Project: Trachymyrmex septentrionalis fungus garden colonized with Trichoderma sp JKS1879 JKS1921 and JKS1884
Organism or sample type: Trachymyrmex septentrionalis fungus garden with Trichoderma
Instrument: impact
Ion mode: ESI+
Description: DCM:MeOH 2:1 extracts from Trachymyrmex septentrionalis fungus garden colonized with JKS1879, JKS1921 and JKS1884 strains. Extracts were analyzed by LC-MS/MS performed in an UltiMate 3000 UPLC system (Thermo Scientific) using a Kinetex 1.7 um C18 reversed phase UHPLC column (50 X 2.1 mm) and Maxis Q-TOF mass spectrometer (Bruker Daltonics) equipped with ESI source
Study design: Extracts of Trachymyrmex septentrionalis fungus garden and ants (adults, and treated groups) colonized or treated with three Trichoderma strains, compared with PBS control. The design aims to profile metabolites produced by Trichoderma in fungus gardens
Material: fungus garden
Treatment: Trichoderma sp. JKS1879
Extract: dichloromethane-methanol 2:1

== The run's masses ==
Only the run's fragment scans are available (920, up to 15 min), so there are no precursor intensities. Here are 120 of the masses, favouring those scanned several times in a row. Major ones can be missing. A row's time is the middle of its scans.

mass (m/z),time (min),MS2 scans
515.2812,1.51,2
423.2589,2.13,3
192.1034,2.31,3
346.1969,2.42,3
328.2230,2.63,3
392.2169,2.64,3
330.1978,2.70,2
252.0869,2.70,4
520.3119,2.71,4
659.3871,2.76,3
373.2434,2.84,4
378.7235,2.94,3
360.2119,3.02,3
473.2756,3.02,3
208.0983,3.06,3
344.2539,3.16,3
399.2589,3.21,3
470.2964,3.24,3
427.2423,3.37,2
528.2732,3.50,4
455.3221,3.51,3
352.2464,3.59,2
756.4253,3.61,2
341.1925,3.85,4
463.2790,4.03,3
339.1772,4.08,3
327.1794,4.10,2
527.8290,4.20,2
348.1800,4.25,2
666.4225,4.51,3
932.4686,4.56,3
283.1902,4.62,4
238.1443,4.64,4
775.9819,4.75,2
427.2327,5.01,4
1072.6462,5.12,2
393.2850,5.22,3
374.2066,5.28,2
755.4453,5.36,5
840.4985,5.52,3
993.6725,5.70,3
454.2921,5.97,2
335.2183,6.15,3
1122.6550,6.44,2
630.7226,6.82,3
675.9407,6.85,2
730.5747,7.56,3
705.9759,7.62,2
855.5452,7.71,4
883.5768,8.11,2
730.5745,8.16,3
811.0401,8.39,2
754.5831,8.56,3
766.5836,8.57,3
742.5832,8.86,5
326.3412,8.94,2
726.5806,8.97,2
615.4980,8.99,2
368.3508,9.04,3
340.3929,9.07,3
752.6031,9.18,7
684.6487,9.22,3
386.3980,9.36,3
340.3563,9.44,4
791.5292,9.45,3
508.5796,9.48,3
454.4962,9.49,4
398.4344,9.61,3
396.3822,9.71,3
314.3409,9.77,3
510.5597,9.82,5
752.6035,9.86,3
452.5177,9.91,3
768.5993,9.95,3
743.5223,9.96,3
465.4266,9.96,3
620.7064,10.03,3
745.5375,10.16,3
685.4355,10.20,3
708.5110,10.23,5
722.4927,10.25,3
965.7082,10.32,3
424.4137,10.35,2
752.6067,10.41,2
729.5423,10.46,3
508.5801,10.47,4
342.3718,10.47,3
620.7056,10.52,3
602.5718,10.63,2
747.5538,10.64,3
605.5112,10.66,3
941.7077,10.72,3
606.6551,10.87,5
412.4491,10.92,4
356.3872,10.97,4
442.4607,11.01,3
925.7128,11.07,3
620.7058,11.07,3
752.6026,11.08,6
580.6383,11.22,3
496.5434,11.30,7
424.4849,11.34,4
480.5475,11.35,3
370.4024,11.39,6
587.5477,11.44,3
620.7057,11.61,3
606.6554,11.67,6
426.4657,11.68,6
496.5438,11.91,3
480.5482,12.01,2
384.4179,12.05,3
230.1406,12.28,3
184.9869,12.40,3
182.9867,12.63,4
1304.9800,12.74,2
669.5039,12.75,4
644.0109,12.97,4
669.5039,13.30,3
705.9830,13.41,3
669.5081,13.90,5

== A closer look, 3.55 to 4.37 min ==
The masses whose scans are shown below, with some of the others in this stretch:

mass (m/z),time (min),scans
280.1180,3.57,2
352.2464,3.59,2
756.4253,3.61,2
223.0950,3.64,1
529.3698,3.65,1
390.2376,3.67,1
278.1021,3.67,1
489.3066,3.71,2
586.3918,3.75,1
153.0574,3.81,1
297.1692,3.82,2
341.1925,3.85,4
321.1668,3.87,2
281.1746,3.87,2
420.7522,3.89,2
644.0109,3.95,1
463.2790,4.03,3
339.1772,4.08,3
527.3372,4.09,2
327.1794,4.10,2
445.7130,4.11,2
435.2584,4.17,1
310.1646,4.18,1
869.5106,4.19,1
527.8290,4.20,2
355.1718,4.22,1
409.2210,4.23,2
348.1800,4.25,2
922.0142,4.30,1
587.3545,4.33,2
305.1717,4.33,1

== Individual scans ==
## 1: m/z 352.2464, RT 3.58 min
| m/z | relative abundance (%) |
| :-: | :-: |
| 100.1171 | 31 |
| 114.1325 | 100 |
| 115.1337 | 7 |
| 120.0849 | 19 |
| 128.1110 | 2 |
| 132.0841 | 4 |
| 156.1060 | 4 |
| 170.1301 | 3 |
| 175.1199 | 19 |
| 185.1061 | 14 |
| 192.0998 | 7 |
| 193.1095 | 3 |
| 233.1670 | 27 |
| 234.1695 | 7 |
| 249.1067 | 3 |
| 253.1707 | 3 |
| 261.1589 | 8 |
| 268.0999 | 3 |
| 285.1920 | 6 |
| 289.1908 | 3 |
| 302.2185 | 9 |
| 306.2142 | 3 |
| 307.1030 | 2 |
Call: Ion formula probably C20H34NO4+. Much of the strong signal is not assigned to this ion.

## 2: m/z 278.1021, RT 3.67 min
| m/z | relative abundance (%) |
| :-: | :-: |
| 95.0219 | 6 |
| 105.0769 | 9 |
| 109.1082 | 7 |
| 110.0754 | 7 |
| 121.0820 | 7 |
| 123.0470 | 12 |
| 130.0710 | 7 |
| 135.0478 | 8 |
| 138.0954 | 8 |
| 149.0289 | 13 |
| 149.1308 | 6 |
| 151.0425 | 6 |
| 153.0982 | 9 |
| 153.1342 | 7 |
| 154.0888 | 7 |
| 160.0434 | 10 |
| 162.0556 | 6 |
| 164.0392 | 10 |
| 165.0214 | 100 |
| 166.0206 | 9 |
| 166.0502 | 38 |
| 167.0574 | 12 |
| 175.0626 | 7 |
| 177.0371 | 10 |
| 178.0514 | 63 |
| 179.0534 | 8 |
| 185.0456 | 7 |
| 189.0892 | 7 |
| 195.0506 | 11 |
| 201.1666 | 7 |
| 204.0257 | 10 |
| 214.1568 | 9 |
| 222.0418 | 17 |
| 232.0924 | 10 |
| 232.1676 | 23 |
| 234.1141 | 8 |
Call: Likely formula C14H15NO5 ([M+H]+, ion C14H16NO5+). (p = 0.83).
Assigned peaks: m/z 234.1141 C13H16NO3+ | m/z 222.0418 C10H8NO5+ | m/z 185.0456 C8H9O5+ | m/z 178.0514 C9H8NO3+ | m/z 167.0574 C8H9NO3+• | m/z 166.0502 C8H8NO3+ | m/z 162.0556 C9H8NO2+

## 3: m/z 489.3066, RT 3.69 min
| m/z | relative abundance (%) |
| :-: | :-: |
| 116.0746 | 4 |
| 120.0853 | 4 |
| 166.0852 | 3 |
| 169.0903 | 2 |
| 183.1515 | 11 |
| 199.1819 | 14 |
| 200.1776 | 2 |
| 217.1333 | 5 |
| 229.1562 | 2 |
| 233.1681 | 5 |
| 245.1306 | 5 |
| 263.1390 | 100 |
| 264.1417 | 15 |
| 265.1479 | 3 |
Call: Ion formula C26H41N4O5+; adduct and structure open. (p = 1.00). Class: Polypeptides.
Assigned peaks: m/z 263.1390 C14H19N2O3+ | m/z 245.1306 C14H17N2O2+ | m/z 217.1333 C13H17N2O+ | m/z 199.1819 C11H23N2O+ | m/z 183.1515 C10H19N2O+

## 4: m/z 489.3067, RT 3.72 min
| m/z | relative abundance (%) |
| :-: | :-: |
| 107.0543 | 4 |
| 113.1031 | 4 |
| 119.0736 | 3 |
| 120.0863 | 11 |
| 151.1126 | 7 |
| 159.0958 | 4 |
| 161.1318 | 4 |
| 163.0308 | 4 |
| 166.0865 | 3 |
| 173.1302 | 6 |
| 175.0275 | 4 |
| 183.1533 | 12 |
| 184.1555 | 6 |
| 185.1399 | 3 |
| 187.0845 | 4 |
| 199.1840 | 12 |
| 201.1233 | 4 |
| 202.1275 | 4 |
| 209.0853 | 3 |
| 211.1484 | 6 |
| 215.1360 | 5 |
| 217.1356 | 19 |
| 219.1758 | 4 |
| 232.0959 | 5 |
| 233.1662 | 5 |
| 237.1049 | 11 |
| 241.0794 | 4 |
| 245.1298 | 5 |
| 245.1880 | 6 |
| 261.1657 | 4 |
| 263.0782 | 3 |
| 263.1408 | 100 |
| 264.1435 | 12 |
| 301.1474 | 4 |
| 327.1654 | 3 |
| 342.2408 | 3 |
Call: Ion formula probably C26H41N4O5+. (p = 0.58).
Assigned peaks: m/z 263.1408 C14H19N2O3+ | m/z 245.1880 C12H25N2O3+ | m/z 245.1298 C14H17N2O2+ | m/z 237.1049 C15H13N2O+ | m/z 233.1662 C14H21N2O+ | m/z 219.1758 C15H23O+ | m/z 217.1356 C13H17N2O+ | m/z 211.1484 C16H19+ | m/z 187.0845 C6H11N4O3+ | m/z 173.1302 C8H17N2O2+ | m/z 151.1126 C10H15O+

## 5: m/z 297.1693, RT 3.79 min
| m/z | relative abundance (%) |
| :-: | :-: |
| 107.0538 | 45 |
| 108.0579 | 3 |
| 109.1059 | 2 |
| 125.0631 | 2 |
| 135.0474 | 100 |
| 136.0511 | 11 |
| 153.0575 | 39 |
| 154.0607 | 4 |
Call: Ion formula probably C16H25O5+. Much of the strong signal is not assigned to this ion.

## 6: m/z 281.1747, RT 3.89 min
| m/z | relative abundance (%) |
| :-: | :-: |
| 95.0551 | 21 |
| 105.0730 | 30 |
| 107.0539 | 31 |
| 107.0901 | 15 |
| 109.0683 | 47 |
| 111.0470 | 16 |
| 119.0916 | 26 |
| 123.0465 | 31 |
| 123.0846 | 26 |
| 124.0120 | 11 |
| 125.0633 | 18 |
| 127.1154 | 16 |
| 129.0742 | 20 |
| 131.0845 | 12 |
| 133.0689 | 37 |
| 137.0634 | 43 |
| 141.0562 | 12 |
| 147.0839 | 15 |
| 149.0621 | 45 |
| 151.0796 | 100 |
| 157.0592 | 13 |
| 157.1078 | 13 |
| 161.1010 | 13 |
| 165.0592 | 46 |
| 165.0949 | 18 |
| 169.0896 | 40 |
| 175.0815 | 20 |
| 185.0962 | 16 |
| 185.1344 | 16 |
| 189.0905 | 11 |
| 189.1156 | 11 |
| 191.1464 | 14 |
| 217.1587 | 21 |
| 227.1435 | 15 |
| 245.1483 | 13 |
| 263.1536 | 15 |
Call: Ion formula C16H25O4+; adduct and structure open. Much of the strong signal is not assigned to this ion.

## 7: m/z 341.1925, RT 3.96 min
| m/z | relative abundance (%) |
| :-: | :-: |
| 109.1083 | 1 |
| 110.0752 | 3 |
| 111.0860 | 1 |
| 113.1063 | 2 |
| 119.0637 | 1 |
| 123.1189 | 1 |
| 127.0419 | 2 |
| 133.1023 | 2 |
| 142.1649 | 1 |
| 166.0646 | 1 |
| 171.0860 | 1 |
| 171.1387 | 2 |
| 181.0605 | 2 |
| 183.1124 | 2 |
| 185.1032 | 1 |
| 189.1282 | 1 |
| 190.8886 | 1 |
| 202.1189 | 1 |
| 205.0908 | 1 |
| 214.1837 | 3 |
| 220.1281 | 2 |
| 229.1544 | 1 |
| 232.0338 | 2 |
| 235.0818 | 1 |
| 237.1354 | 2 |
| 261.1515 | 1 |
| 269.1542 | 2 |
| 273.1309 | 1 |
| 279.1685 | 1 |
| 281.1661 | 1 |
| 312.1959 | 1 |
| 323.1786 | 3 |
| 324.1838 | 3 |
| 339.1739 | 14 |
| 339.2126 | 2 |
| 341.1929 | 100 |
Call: Low-mass fragments fit 133.1023 C10H13+.

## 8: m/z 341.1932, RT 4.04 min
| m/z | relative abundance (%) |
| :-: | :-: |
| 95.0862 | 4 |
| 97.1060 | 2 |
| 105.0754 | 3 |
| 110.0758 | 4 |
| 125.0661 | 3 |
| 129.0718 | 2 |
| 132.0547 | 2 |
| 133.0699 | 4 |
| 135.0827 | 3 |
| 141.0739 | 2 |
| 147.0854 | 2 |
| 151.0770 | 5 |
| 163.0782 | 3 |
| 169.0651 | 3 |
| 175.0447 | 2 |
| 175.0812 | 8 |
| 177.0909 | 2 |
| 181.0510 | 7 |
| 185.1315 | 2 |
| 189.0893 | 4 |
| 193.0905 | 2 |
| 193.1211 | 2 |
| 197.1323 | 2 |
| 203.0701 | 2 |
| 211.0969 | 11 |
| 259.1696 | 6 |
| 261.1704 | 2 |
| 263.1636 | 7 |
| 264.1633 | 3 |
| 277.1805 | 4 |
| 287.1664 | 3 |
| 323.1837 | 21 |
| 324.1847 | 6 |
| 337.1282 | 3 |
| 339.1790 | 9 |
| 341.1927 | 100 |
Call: Tentative formulas, best first: C16H30NaO6+ 0.18. Precursor loses H2O to 323.1837, CH2O2 + H2O to 277.1805. Low-mass fragments fit 129.0718 C10H9+, 95.0862 C7H11+.

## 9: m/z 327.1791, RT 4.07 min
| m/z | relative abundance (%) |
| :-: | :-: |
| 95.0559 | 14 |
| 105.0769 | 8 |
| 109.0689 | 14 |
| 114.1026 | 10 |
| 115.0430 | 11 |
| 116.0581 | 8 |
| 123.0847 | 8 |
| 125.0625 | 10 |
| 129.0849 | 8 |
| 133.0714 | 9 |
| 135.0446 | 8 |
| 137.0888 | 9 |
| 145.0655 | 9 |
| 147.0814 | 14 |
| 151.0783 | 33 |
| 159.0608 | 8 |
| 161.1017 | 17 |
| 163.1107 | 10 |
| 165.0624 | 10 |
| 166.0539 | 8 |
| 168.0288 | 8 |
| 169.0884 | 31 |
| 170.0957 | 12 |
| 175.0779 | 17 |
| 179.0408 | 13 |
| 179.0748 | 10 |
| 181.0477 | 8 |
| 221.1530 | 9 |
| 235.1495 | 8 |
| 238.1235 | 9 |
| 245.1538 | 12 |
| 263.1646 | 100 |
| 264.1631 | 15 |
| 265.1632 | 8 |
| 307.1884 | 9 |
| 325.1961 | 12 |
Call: Ion formula probably C17H27O6+. Much of the strong signal is not assigned to this ion.

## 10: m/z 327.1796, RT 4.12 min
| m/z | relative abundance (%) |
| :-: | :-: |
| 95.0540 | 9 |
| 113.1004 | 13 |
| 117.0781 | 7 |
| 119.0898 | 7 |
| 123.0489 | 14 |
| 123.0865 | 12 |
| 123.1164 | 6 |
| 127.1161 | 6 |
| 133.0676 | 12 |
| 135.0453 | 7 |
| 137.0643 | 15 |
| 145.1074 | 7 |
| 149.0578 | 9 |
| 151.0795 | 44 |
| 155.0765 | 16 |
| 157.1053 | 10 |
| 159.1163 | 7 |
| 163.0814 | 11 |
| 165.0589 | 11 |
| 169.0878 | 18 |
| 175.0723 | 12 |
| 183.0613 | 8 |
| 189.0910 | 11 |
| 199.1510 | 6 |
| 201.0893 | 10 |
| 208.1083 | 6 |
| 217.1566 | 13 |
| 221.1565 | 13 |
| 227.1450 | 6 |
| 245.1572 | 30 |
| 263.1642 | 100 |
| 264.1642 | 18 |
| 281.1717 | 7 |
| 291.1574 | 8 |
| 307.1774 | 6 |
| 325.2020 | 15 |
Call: Likely formula C17H26O6 ([M+H]+, ion C17H27O6+). Much of the strong signal is not assigned to this ion.

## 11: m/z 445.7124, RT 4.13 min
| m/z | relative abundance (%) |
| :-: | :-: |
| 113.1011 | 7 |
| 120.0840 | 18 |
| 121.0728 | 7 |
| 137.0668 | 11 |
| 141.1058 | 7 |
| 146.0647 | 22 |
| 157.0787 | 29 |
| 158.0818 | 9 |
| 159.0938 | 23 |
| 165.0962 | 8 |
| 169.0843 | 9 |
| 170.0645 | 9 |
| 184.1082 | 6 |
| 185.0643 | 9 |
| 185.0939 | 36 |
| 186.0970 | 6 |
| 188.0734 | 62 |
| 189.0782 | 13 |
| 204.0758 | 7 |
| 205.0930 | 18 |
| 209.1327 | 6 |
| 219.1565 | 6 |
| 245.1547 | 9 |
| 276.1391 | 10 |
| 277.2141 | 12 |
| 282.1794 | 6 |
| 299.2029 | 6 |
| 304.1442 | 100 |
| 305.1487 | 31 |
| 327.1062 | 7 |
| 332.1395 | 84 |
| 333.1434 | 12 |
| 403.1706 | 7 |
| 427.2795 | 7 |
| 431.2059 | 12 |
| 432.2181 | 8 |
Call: No confident match or formula.

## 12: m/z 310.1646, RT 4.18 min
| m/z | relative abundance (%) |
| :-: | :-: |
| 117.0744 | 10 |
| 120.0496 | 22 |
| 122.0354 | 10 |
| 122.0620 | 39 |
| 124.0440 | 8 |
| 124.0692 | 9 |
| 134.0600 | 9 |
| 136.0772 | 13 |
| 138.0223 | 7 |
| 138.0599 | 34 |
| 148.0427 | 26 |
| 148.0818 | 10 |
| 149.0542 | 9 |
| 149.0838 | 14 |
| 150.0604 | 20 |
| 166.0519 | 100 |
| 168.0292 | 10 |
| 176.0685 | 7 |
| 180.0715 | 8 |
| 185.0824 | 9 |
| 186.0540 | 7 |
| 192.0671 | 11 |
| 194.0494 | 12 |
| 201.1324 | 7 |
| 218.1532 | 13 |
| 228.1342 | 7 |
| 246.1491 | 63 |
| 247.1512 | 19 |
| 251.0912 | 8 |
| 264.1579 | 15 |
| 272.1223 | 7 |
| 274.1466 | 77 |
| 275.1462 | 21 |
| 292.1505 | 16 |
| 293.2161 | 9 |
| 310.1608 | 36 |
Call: Ion formula probably C16H24NO5+. (p = 0.84).
Assigned peaks: m/z 274.1466 C16H20NO3+ | m/z 251.0912 C13H15O5+ | m/z 246.1491 C15H20NO2+ | m/z 192.0671 C10H10NO3+ | m/z 185.0824 C9H13O4+ | m/z 168.0292 C7H6NO4+ | m/z 166.0519 C8H8NO3+ | m/z 149.0838 C9H11NO+• | m/z 136.0772 C8H10NO+ | m/z 134.0600 C8H8NO+ | m/z 122.0620 C7H8NO+

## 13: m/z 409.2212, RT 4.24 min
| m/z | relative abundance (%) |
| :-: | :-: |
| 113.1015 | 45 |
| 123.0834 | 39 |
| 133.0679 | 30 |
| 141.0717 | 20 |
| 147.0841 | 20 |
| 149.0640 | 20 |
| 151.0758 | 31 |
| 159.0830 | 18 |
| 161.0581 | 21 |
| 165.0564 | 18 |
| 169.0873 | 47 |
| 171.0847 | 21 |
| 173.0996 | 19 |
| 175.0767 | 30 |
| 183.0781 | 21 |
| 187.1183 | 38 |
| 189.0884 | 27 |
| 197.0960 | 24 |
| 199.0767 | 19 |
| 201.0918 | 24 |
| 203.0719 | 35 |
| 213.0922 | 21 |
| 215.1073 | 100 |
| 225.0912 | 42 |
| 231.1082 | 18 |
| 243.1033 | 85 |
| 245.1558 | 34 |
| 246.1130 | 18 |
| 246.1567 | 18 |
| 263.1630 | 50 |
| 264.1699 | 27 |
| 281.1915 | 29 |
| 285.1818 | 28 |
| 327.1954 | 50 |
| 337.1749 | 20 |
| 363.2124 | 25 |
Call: Ion formula probably C22H33O7+.

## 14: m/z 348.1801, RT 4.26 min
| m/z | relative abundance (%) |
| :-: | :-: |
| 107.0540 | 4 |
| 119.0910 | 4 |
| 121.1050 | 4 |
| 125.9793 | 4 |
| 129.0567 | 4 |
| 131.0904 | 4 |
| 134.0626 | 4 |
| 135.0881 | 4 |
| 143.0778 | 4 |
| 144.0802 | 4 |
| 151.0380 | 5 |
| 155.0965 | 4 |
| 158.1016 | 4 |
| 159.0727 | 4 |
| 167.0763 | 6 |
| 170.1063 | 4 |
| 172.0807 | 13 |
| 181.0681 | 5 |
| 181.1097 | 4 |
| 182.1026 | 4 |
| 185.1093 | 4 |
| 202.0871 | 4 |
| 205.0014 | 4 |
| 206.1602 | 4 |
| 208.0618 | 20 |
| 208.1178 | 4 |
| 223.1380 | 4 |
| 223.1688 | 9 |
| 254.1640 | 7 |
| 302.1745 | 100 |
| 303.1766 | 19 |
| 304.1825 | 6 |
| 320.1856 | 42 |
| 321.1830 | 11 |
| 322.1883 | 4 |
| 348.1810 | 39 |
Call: Likely formula C19H25NO5 ([M+H]+, ion C19H26NO5+). (p = 0.81).
Assigned peaks: m/z 348.1810 C19H26NO5+ precursor | m/z 320.1856 C18H26NO4+ | m/z 302.1745 C18H24NO3+ | m/z 223.1688 C14H23O2+ | m/z 208.0618 C10H10NO4+ | m/z 182.1026 C6H16NO5+

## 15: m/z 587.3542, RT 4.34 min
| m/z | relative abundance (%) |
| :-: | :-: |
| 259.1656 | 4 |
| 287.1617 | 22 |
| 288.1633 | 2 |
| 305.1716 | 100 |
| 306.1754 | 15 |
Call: Ion formula C32H52NaO8+; adduct and structure open.

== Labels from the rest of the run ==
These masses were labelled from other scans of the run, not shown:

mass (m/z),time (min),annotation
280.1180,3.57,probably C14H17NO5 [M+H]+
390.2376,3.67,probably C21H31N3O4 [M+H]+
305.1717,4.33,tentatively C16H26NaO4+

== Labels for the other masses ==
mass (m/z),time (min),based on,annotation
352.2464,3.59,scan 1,tentatively C20H34NO4+ (the spectrum may be mixed)
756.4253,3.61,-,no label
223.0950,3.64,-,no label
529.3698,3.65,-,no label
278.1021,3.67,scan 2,probably C14H15NO5 [M+H]+
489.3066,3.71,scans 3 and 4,C26H41N4O5+
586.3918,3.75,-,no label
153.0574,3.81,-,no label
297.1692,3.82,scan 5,tentatively C16H25O5+ (the spectrum may be mixed)
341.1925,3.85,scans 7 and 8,no label
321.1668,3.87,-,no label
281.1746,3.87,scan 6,probably C16H25O4+ (the spectrum may be mixed)
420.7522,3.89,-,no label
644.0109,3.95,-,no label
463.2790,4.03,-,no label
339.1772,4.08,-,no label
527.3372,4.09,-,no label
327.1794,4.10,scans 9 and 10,probably C17H26O6 [M+H]+ (the spectrum may be mixed)
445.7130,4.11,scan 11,no label
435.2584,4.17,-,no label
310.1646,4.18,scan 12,tentatively C16H24NO5+
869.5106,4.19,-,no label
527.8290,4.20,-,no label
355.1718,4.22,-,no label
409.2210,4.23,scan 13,tentatively C22H33O7+
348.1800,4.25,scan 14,probably C19H25NO5 [M+H]+
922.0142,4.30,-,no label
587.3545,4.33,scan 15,probably C32H52NaO8+